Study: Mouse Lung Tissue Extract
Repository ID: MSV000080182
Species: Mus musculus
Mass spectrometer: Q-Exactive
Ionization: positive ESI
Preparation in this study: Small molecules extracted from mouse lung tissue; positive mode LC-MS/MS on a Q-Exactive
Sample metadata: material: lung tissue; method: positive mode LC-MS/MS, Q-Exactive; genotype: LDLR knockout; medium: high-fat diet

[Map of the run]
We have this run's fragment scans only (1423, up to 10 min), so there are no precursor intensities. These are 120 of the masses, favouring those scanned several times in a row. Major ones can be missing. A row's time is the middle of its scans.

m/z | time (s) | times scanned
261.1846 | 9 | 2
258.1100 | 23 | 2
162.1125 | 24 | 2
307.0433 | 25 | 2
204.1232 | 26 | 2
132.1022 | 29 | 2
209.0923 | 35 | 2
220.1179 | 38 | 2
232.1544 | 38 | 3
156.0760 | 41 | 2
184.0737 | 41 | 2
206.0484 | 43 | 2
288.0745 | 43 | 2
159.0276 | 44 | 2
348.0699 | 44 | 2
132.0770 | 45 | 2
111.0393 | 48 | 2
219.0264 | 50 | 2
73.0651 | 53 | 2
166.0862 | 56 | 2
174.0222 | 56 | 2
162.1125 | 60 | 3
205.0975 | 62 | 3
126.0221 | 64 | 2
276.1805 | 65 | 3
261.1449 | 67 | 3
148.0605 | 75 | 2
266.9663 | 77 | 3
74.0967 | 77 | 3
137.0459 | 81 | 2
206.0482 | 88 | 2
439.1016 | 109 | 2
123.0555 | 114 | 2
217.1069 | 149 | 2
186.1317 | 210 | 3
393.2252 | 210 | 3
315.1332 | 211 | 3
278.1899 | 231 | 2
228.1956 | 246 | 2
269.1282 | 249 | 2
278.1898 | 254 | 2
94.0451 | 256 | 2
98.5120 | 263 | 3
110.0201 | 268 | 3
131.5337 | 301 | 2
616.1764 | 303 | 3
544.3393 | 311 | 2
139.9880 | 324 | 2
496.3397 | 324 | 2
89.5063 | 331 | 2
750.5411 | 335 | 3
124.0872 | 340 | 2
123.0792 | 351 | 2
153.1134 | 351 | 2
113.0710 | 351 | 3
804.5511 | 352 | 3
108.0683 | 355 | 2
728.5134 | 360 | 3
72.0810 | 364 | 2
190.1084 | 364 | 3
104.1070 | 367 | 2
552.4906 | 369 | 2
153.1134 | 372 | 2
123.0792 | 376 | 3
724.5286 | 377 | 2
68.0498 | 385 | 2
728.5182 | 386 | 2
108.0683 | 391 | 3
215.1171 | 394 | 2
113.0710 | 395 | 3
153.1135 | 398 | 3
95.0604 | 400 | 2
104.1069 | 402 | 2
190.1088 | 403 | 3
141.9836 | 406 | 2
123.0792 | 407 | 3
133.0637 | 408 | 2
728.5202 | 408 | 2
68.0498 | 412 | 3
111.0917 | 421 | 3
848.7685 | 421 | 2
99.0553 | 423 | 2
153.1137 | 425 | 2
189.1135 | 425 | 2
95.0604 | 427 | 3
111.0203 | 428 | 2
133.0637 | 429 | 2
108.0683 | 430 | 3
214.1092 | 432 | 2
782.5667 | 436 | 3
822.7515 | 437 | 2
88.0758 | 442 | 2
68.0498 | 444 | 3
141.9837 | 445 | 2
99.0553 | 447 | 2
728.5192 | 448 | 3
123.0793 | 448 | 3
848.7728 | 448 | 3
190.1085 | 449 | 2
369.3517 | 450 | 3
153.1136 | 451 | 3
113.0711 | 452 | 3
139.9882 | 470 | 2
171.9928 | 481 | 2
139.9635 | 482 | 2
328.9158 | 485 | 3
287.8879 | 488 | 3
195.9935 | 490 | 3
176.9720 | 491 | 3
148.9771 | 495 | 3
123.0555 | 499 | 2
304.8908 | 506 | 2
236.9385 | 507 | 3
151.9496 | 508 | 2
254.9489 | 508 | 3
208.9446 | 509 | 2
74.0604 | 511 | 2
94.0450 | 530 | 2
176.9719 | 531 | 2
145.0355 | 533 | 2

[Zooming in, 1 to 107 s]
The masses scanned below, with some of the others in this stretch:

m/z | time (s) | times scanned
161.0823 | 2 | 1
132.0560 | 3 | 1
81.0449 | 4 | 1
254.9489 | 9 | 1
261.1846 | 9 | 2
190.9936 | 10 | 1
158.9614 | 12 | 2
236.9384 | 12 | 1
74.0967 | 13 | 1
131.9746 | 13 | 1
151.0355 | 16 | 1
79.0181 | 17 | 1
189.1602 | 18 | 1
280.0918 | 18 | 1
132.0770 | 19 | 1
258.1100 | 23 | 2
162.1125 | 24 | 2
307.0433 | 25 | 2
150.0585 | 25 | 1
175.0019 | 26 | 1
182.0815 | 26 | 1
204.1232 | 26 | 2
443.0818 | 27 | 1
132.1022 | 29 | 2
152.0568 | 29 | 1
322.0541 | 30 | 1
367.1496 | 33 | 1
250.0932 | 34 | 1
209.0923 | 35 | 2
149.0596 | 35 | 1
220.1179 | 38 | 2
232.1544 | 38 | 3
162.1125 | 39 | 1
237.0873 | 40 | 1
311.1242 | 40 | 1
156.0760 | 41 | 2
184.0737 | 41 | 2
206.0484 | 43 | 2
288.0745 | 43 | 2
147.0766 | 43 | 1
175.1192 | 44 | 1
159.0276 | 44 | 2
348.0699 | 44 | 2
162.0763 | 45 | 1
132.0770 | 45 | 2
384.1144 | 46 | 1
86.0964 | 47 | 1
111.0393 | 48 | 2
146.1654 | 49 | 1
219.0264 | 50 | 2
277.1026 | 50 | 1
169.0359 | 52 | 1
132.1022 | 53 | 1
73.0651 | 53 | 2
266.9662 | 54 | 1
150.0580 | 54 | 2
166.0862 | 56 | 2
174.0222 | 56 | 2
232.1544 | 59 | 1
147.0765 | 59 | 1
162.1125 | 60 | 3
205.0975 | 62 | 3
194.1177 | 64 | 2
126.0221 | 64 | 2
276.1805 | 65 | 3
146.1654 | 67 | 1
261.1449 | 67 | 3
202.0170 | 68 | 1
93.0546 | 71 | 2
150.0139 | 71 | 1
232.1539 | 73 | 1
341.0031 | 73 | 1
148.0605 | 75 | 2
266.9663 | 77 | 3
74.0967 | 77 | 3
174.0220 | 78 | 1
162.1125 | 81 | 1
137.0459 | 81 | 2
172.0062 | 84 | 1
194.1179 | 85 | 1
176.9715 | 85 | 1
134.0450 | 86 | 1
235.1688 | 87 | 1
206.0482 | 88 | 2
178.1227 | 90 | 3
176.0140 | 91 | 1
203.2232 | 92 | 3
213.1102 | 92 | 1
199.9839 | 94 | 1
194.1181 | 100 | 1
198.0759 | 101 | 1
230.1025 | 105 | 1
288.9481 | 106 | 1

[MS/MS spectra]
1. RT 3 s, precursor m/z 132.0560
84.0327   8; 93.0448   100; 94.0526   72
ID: Tentative composition C7H6N3+.
Peaks:
m/z 93.0448 C5H5N2+

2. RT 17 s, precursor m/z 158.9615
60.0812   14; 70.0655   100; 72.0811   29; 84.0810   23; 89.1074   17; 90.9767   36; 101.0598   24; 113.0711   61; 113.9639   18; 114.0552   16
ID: Likely salt cluster ion. A better scan would help confirm this.

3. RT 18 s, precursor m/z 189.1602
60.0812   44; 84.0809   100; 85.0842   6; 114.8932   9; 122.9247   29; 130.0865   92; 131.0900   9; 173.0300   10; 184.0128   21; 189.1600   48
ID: Ion formula C9H21N2O2+; adduct and structure open.
Peaks:
m/z 189.1600 precursor
m/z 130.0865 C6H12NO2+
m/z 84.0809 C5H10N+
m/z 60.0812 C3H10N+

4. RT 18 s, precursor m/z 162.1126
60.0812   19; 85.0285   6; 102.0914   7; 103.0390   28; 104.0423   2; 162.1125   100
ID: Ion formula C7H16NO3+; adduct and structure open.
Peaks:
m/z 162.1125 precursor
m/z 103.0390 C4H7O3+
m/z 102.0914 C5H12NO+
m/z 85.0285 C4H5O2+
m/z 60.0812 C3H10N+

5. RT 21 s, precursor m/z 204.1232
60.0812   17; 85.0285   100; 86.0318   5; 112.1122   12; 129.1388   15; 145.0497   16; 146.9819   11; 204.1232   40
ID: [M]+, C9H18NO4, C[N+](C)(C)CC(CC(=O)O)OC(C)=O, Acetylcarnitine [level 2].
Peaks:
m/z 204.1232 precursor
m/z 145.0497 C6H9O4+ (*CC(CC(=O)O)OC(C)=O)
m/z 85.0285 C4H5O2+ acylcarnitine marker
m/z 60.0812 C3H10N+ protonated trimethylamine

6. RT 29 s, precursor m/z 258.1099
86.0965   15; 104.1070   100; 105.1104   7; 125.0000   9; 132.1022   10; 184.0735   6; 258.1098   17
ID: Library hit: Glycero-3-phosphocholine; C8H21NO6P; [M]+; C[N+](C)(C)CCOP(=O)(O)OCC(O)CO.
Peaks:
m/z 258.1098 precursor
m/z 184.0735 C5H15NO4P+
m/z 125.0000 C2H6O4P+
m/z 104.1070 C5H14NO+
m/z 86.0965 C5H12N+

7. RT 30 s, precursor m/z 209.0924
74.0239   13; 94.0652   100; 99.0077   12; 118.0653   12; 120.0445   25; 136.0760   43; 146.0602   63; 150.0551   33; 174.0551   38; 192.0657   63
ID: Kynurenine, C10H12N2O3, [M+H]+, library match (level 2). SMILES Nc1ccccc1C(=O)CC(N)C(=O)O.
Peaks:
m/z 192.0657 C10H10NO3+
m/z 174.0551 C10H8NO2+
m/z 150.0551 C8H8NO2+
m/z 146.0602 C9H8NO+
m/z 136.0760 C8H10NO+ (*CC(=O)c1ccccc1N)
m/z 120.0445 C7H6NO+ (*C(=O)c1ccccc1N)
m/z 118.0653 C8H8N+
m/z 99.0077 C4H3O3+
m/z 94.0652 C6H8N+ (*c1ccccc1N)
m/z 74.0239 C2H4NO2+

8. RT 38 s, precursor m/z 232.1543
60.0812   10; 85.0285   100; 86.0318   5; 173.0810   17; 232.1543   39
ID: CAR 4:0, C11H21NO4, [M+H]+ (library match). Branching and the place of the chain on the backbone are not determined.
Peaks:
m/z 232.1543 precursor
m/z 173.0810 C8H13O4+
m/z 85.0285 C4H5O2+
m/z 60.0812 C3H10N+

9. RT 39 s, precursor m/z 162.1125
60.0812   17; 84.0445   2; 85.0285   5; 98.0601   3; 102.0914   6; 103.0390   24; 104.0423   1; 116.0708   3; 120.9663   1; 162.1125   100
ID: Ion formula C7H16NO3+; adduct and structure open.
Peaks:
m/z 162.1125 precursor
m/z 116.0708 C5H10NO2+
m/z 103.0390 C4H7O3+
m/z 102.0914 C5H12NO+
m/z 98.0601 C5H8NO+
m/z 85.0285 C4H5O2+
m/z 84.0445 C4H6NO+
m/z 60.0812 C3H10N+

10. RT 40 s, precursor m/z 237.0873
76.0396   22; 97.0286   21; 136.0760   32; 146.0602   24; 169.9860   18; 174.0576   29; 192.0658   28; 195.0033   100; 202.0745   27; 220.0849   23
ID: Tentative composition C11H13N2O4+.

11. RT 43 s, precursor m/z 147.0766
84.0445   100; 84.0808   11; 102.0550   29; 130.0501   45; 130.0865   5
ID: C5H10N2O3, seen as [M+H]+. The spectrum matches Glutamine, N=C(O)CCC(N)C(=O)O (MSI level 2). A positional isomer or stereoisomer could give the same spectrum.
Peaks:
m/z 130.0501 C5H8NO3+
m/z 102.0550 C4H8NO2+
m/z 84.0445 C4H6NO+

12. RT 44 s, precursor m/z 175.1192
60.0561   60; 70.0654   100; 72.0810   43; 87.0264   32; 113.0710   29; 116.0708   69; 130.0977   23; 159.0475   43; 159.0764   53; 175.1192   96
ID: Ion formula C6H15N4O2+; adduct and structure open. May be an in-source fragment.
Peaks:
m/z 175.1192 precursor
m/z 130.0977 C5H12N3O+
m/z 116.0708 C5H10NO2+
m/z 113.0710 C5H9N2O+
m/z 72.0810 C4H10N+
m/z 70.0654 C4H8N+

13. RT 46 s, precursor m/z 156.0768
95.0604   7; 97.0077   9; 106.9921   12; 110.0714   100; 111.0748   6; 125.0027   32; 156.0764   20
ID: Best structure, with high confidence: histidine, NC(Cc1c[nH]cn1)C(=O)O (C6H9N3O2, [M+H]+).
Peaks:
m/z 156.0764 precursor
m/z 110.0714 C5H8N3+ histidine immonium
m/z 95.0604 C5H7N2+
Chance of each structure for C6H9N3O2 [M+H]+:
histidine, NC(Cc1c[nH]cn1)C(=O)O, p=0.94
something else, p=0.06

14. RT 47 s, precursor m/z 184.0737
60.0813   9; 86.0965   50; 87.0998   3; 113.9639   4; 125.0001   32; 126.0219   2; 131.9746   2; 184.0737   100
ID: Level 2: Phosphocholine | C5H15NO4P | [M]+ | C[N+](C)(C)CCOP(=O)(O)O.
Peaks:
m/z 184.0737 precursor
m/z 125.0001 C2H6O4P+
m/z 86.0965 C5H12N+
m/z 60.0813 C3H10N+ protonated trimethylamine

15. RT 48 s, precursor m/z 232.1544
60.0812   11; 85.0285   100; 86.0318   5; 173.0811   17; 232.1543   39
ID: Lipid CAR 4:0 (C11H21NO4, [M+H]+), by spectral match. The spectrum gives chain length, not branching or attachment site.
Peaks:
m/z 232.1543 precursor
m/z 173.0811 C8H13O4+
m/z 85.0285 C4H5O2+
m/z 60.0812 C3H10N+

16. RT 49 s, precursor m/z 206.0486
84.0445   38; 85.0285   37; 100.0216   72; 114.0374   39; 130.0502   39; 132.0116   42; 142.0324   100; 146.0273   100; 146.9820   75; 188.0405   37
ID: Ion formula C7H12NO4S+; adduct and structure open. Likely class: Carboxylic acids and derivatives.
Peaks:
m/z 146.0273 C5H8NO2S+
m/z 142.0324 C6H8NOS+
m/z 132.0116 C4H6NO2S+
m/z 130.0502 C5H8NO3+
m/z 114.0374 C5H8NS+
m/z 100.0216 C4H6NS+
m/z 85.0285 C4H5O2+
m/z 84.0445 C4H6NO+
Chance of each structure for C7H11NO4S [M+H]+:
O=C(O)CCC1NC(C(=O)O)CS1 (in silico), p=0.08
CC(C(=O)O)C1NC(C(=O)O)CS1 (in silico), p=0.07
something else, p=0.85

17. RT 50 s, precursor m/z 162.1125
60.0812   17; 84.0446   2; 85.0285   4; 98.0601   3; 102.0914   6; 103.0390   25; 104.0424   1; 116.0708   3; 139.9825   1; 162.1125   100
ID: Ion formula C7H16NO3+; adduct and structure open.
Peaks:
m/z 162.1125 precursor
m/z 116.0708 C5H10NO2+
m/z 103.0390 C4H7O3+
m/z 102.0914 C5H12NO+
m/z 98.0601 C5H8NO+
m/z 85.0285 C4H5O2+
m/z 84.0446 C4H6NO+
m/z 60.0812 C3H10N+

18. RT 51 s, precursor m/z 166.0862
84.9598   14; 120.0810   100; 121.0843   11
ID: Ion formula C9H12NO2+; adduct and structure open.
Peaks:
m/z 120.0810 C8H10N+

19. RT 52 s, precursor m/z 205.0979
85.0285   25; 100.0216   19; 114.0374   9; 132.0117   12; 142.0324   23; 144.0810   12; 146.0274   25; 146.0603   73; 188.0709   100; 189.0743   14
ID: Ion C11H13N2O2+, likely [M+H]+ of C11H12N2O2; structure open.
Peaks:
m/z 188.0709 C11H10NO2+
m/z 146.0603 C9H8NO+
m/z 144.0810 C10H10N+
m/z 85.0285 C4H5O2+
Chance of each structure for C11H12N2O2 [M+H]+:
Tryptophan, NC(Cc1c[nH]c2ccccc12)C(=O)O, p=0.28
2-(1H-indol-3-ylmethylamino)acetic acid, O=C(O)CNCc1c[nH]c2ccccc12, p=0.15
something else, p=0.57

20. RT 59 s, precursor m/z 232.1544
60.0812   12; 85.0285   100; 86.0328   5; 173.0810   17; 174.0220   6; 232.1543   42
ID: CAR 4:0, C11H21NO4, [M+H]+ (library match). Branching and the place of the chain on the backbone are not determined.
Peaks:
m/z 232.1543 precursor
m/z 173.0810 C8H13O4+
m/z 85.0285 C4H5O2+
m/z 60.0812 C3H10N+

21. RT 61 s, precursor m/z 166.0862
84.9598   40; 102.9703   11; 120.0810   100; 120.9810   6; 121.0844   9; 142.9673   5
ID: Ion C9H12NO2+, likely [M+H]+ of C9H11NO2; structure open.
Peaks:
m/z 120.0810 C8H10N+
Chance of each structure for C9H11NO2 [M+H]+:
Phenylalanine, NC(Cc1ccccc1)C(=O)O, p=0.41
something else, p=0.59

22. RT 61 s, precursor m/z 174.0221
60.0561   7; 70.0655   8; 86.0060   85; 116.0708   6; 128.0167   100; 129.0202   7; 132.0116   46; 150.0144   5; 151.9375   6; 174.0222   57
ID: Ion C6H8NO3S+, likely [M+H]+ of C6H7NO3S; structure open.
Peaks:
m/z 174.0222 precursor
m/z 132.0116 C4H6NO2S+
m/z 128.0167 C5H6NOS+
m/z 86.0060 C3H4NS+
m/z 70.0655 C4H8N+
Chance of each structure for C6H7NO3S [M+H]+:
CC(=O)C1=NC(C(=O)O)CS1 (in silico), p=0.21
7-oxo-4-thia-1-azabicyclo[3.2.0]heptane-2-carboxylic acid, O=C(O)C1CSC2CC(=O)N21, p=0.07
something else, p=0.72

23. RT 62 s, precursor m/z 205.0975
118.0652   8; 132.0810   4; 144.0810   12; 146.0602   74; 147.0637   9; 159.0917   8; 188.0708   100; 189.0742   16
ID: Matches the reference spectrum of Tryptophan. Formula C11H12N2O2, ion [M+H]+, structure NC(Cc1c[nH]c2ccccc12)C(=O)O. Ambiguous: O=C(O)CNCc1c[nH]c2ccccc12 fits too.
Peaks:
m/z 188.0708 C11H10NO2+
m/z 159.0917 C10H11N2+
m/z 146.0602 C9H8NO+
m/z 144.0810 C10H10N+
m/z 132.0810 C9H10N+
m/z 118.0652 C8H8N+

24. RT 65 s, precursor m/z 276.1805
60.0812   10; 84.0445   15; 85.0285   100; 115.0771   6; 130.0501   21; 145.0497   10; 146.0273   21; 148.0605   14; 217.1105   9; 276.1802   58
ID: CAR 6:0;O, C13H25NO5, [M+H]+; acylcarnitine by its class-specific fragments. The places of the oxygens and of any double bond are not determined.
Peaks:
m/z 276.1802 precursor
m/z 148.0605 C5H10NO4+
m/z 145.0497 C6H9O4+
m/z 130.0501 C5H8NO3+
m/z 85.0285 C4H5O2+
m/z 84.0445 C4H6NO+
m/z 60.0812 C3H10N+

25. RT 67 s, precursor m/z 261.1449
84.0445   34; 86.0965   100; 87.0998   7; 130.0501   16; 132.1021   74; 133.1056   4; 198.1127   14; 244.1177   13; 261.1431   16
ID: Neutral formula C11H20N2O5 ([M+H]+); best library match gamma-Glutamylleucine, SMILES CC(C)CC(NC(=O)CCC(N)C(=O)O)C(=O)O. Isomers are not excluded.
Peaks:
m/z 261.1431 precursor
m/z 244.1177 C11H18NO5+
m/z 198.1127 C10H16NO3+
m/z 132.1021 C6H14NO2+
m/z 130.0501 C5H8NO3+
m/z 86.0965 C5H12N+
m/z 84.0445 C4H6NO+

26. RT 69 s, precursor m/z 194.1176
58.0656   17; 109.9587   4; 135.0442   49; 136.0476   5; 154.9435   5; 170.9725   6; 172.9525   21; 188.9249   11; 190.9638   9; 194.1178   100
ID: Ion C11H16NO2+, likely [M+H]+ of C11H15NO2; structure open.
Peaks:
m/z 194.1178 precursor
m/z 135.0442 C8H7O2+
m/z 58.0656 C3H8N+

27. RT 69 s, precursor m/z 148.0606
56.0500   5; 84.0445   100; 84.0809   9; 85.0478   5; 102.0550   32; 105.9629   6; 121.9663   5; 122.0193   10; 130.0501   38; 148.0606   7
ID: Best structure, with high confidence: glutamic acid, NC(CCC(=O)O)C(=O)O (C5H9NO4, [M+H]+).
Peaks:
m/z 148.0606 precursor
m/z 130.0501 C5H8NO3+
m/z 102.0550 C4H8NO2+
m/z 84.0445 C4H6NO+
m/z 56.0500 C3H6N+
Chance of each structure for C5H9NO4 [M+H]+:
glutamic acid, NC(CCC(=O)O)C(=O)O, p=0.91
something else, p=0.09

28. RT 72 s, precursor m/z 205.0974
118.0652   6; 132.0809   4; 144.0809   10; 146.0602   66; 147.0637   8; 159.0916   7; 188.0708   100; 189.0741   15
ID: [M+H]+ of Tryptophan (C11H12N2O2); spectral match. NC(Cc1c[nH]c2ccccc12)C(=O)O Ambiguous: O=C(O)CNCc1c[nH]c2ccccc12 fits too.
Peaks:
m/z 188.0708 C11H10NO2+
m/z 159.0916 C10H11N2+
m/z 146.0602 C9H8NO+
m/z 144.0809 C10H10N+
m/z 132.0809 C9H10N+
m/z 118.0652 C8H8N+

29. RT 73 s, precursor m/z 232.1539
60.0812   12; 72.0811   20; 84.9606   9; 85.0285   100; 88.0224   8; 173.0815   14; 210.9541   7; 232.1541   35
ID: Level 3: CAR 4:0 | C11H21NO4 | [M+H]+. Branching and the place of the chain on the backbone are not determined.
Peaks:
m/z 232.1541 precursor
m/z 173.0815 C8H13O4+
m/z 85.0285 C4H5O2+
m/z 72.0811 C4H10N+
m/z 60.0812 C3H10N+

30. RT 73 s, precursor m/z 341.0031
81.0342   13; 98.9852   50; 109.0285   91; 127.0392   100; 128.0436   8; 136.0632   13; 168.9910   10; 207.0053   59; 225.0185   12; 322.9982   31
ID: Ion C6H15O12P2+, likely [M+H]+ of C6H14O12P2; structure open. Likely class: Organooxygen compounds.
Peaks:
m/z 168.9910 C3H6O6P+
m/z 127.0392 C6H7O3+
m/z 109.0285 C6H5O2+
m/z 98.9852 H4O4P+
m/z 81.0342 C5H5O+
Chance of each structure for C6H14O12P2 [M+H]+:
1,6-di-O-phosphono-fructose, O=C(COP(=O)(O)O)C(O)C(O)C(O)COP(=O)(O)O, p=0.16
Fosfructose, O=P(O)(O)OCC1OC(O)(COP(=O)(O)O)C(O)C1O, p=0.14
1D-Myo-inositol 1,3-bisphosphate, O=P(O)(O)OC1C(O)C(O)C(O)C(OP(=O)(O)O)C1O, p=0.09
Glucose-1,6-diphosphate, O=P(O)(O)OCC1OC(OP(=O)(O)O)C(O)C(O)C1O, p=0.07
O=P(O)(O)OCC1OC(O)C(OP(=O)(O)O)C(O)C1O (in silico), p=0.04
something else, p=0.50

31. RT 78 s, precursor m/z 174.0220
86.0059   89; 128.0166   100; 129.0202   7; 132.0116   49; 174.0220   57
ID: Ion C6H8NO3S+, likely [M+H]+ of C6H7NO3S; structure open.
Peaks:
m/z 174.0220 precursor
m/z 132.0116 C4H6NO2S+
m/z 128.0166 C5H6NOS+
m/z 86.0059 C3H4NS+
Chance of each structure for C6H7NO3S [M+H]+:
CC(=O)C1=NC(C(=O)O)CS1 (in silico), p=0.21
7-oxo-4-thia-1-azabicyclo[3.2.0]heptane-2-carboxylic acid, O=C(O)C1CSC2CC(=O)N21, p=0.07
something else, p=0.72

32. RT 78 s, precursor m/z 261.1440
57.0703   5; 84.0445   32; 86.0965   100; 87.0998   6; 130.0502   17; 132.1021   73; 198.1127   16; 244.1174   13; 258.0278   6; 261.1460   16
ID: Neutral formula C11H20N2O5 ([M+H]+); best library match gamma-Glutamylleucine, SMILES CC(C)CC(NC(=O)CCC(N)C(=O)O)C(=O)O. Isomers are not excluded.
Peaks:
m/z 261.1460 precursor
m/z 244.1174 C11H18NO5+
m/z 198.1127 C10H16NO3+
m/z 132.1021 C6H14NO2+
m/z 130.0502 C5H8NO3+
m/z 86.0965 C5H12N+
m/z 84.0445 C4H6NO+

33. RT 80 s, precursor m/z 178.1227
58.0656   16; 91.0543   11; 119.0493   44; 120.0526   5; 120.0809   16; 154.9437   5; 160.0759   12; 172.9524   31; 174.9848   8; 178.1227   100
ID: Ion formula C11H16NO+; adduct and structure open.
Peaks:
m/z 178.1227 precursor
m/z 120.0809 C8H10N+
m/z 119.0493 C8H7O+
m/z 91.0543 C7H7+
m/z 58.0656 C3H8N+
Chance of each structure for C11H16NO [M]+:
(2-formylphenyl)methyl-trimethylazanium, C[N+](C)(C)Cc1ccccc1C=O, p=0.28
(3-formylphenyl)methyl-trimethylazanium, C[N+](C)(C)Cc1cccc(C=O)c1, p=0.22
trimethyl(phenacyl)azanium, C[N+](C)(C)CC(=O)c1ccccc1, p=0.10
something else, p=0.40

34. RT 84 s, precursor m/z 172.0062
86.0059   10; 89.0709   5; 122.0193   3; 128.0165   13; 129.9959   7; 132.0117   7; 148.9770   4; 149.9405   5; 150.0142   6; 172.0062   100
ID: Ion C6H6NO3S+, likely [M+H]+ of C6H5NO3S; structure open.
Peaks:
m/z 172.0062 precursor
m/z 129.9959 C4H4NO2S+
m/z 128.0165 C5H6NOS+
m/z 86.0059 C3H4NS+
Chance of each structure for C6H5NO3S [M+H]+:
2-acetyl-1,3-thiazole-5-carboxylic acid, CC(=O)c1ncc(C(=O)O)s1, p=0.30
something else, p=0.70

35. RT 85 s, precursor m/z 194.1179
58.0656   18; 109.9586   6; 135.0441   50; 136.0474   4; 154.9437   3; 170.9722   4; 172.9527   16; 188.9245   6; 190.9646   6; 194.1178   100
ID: Ion formula C11H16NO2+; adduct and structure open.
Peaks:
m/z 194.1178 precursor
m/z 135.0441 C8H7O2+
m/z 58.0656 C3H8N+

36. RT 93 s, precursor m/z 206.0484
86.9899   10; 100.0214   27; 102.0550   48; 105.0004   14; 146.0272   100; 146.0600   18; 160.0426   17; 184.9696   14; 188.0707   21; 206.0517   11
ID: Ion C7H12NO4S+, likely [M+H]+ of C7H11NO4S; structure open.
Peaks:
m/z 160.0426 C6H10NO2S+
m/z 146.0272 C5H8NO2S+
m/z 105.0004 C3H5O2S+
m/z 102.0550 C4H8NO2+
m/z 100.0214 C4H6NS+
m/z 86.9899 C3H3OS+
Chance of each structure for C7H11NO4S [M+H]+:
CC1(CC(=O)O)NC(C(=O)O)CS1 (in silico), p=0.08
COC(=O)C1(C)NC(C(=O)O)CS1 (in silico), p=0.04
something else, p=0.88

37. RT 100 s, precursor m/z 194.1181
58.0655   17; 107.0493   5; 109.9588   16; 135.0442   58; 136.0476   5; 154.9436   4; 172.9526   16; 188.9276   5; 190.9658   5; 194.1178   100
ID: Ion formula C11H16NO2+; adduct and structure open.
Peaks:
m/z 194.1178 precursor
m/z 135.0442 C8H7O2+
m/z 107.0493 C7H7O+
m/z 58.0655 C3H8N+

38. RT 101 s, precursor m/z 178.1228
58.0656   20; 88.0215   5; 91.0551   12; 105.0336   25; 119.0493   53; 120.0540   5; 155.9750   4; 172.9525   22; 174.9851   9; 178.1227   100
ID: Ion formula C11H16NO+; adduct and structure open. Likely class: Benzene and substituted derivatives.
Peaks:
m/z 178.1227 precursor
m/z 119.0493 C8H7O+
m/z 105.0336 C7H5O+
m/z 91.0551 C7H7+
m/z 58.0656 C3H8N+
Chance of each structure for C11H16NO [M]+:
(2-formylphenyl)methyl-trimethylazanium, C[N+](C)(C)Cc1ccccc1C=O, p=0.28
(3-formylphenyl)methyl-trimethylazanium, C[N+](C)(C)Cc1cccc(C=O)c1, p=0.22
trimethyl(phenacyl)azanium, C[N+](C)(C)CC(=O)c1ccccc1, p=0.10
something else, p=0.40

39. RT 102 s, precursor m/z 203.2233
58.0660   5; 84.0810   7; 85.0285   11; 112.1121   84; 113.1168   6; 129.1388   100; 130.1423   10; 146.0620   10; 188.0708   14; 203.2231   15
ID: Neutral formula C10H26N4 ([M+H]+); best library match Spermine, SMILES NCCCNCCCCNCCCN. Stereochemistry is not determined.
Peaks:
m/z 203.2231 precursor
m/z 129.1388 C7H17N2+ (*CCCCNCCCN)
m/z 84.0810 C5H10N+
m/z 58.0660 C3H8N+

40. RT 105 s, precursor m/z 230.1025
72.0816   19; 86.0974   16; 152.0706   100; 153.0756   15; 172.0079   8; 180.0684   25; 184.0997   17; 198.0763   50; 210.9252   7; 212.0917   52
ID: Ion C10H16NO5+, likely [M+H]+ of C10H15NO5; structure open.
Peaks:
m/z 212.0917 C10H14NO4+
m/z 198.0763 C9H12NO4+
m/z 152.0706 C8H10NO2+
m/z 86.0974 C5H12N+
m/z 72.0816 C4H10N+

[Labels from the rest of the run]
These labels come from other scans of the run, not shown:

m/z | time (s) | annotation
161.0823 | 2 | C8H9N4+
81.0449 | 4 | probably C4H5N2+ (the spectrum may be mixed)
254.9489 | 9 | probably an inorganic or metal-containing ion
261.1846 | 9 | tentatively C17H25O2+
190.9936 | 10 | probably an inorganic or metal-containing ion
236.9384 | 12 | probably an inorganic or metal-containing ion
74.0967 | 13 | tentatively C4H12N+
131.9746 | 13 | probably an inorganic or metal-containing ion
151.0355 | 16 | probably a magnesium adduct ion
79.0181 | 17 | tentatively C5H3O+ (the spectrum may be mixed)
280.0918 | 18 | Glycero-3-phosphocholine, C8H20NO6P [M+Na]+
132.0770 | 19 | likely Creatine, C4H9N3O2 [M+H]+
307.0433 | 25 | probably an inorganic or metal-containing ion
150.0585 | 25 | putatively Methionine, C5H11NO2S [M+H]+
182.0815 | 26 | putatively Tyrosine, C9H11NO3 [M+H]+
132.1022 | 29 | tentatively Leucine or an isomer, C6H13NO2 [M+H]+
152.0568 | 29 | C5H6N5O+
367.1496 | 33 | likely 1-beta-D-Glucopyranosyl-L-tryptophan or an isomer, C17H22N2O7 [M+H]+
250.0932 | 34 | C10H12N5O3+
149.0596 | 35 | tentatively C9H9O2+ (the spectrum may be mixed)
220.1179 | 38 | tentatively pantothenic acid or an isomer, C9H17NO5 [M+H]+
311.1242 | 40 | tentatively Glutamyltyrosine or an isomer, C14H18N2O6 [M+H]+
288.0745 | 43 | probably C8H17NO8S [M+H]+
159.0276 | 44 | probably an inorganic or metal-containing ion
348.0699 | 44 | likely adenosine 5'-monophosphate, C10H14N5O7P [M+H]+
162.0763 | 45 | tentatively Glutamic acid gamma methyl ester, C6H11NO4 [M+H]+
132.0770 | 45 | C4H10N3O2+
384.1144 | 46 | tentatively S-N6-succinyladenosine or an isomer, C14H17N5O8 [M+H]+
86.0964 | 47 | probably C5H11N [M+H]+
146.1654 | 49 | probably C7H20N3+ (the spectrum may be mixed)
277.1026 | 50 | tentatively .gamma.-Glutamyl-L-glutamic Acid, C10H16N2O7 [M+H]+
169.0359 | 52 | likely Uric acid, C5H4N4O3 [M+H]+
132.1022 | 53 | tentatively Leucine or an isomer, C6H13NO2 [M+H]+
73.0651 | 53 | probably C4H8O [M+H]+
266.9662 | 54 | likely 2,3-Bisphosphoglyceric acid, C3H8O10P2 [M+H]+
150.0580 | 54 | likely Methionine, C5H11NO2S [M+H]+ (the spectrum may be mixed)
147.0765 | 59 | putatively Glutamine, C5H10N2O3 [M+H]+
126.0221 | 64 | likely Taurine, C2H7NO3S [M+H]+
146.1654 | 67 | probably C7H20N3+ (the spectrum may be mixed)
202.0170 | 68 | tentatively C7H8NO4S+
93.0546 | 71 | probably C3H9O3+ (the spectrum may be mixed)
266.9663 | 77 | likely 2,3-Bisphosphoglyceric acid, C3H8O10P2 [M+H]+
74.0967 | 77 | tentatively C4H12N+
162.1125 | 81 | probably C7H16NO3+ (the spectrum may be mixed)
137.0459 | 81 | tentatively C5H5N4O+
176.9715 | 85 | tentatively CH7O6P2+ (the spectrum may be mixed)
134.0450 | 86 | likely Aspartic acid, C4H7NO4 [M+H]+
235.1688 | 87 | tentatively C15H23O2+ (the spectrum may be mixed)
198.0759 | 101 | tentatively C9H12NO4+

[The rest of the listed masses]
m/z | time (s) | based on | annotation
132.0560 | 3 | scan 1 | tentatively C7H6N3+
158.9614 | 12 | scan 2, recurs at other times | probably a salt cluster ion (perhaps background, or a peak's tail)
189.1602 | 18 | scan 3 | C9H21N2O2+
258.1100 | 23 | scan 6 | putatively Glycero-3-phosphocholine, C8H21NO6P [M]+
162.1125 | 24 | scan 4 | C7H16NO3+
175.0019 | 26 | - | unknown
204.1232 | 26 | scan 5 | putatively Acetylcarnitine, C9H18NO4 [M]+
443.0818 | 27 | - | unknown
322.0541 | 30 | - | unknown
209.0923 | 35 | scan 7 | putatively Kynurenine, C10H12N2O3 [M+H]+
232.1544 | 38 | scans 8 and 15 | putatively CAR 4:0, C11H21NO4 [M+H]+
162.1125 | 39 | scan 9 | C7H16NO3+
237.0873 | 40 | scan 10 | tentatively C11H13N2O4+
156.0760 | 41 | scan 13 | histidine, C6H9N3O2 [M+H]+
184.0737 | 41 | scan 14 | putatively Phosphocholine, C5H15NO4P [M]+
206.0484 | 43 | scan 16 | C7H12NO4S+
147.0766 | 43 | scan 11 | putatively Glutamine, C5H10N2O3 [M+H]+
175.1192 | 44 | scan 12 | C6H15N4O2+
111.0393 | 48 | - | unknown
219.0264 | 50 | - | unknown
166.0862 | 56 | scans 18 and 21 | probably C9H11NO2 [M+H]+
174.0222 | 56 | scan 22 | probably C6H7NO3S [M+H]+
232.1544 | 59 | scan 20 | putatively CAR 4:0, C11H21NO4 [M+H]+
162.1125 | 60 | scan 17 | C7H16NO3+
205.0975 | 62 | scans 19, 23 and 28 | putatively Tryptophan or an isomer, C11H12N2O2 [M+H]+
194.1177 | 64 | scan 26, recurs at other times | probably C11H15NO2 [M+H]+ (perhaps background, or a peak's tail)
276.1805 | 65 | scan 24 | CAR 6:0;O, C13H25NO5 [M+H]+
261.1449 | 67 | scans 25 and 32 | putatively gamma-Glutamylleucine or an isomer, C11H20N2O5 [M+H]+
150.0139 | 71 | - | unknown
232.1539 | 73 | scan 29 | CAR 4:0, C11H21NO4 [M+H]+
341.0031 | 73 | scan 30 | probably C6H14O12P2 [M+H]+
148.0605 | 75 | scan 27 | glutamic acid, C5H9NO4 [M+H]+
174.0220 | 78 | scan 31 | probably C6H7NO3S [M+H]+
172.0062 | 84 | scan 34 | probably C6H5NO3S [M+H]+
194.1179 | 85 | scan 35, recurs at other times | C11H16NO2+ (perhaps background, or a peak's tail)
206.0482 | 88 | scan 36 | probably C7H11NO4S [M+H]+
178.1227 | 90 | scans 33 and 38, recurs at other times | C11H16NO+ (perhaps background, or a peak's tail)
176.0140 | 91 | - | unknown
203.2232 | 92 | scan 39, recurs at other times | putatively Spermine, C10H26N4 [M+H]+ (perhaps background, or a peak's tail)
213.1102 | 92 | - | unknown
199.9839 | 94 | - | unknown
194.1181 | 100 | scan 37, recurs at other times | C11H16NO2+ (perhaps background, or a peak's tail)
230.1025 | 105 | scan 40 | probably C10H15NO5 [M+H]+
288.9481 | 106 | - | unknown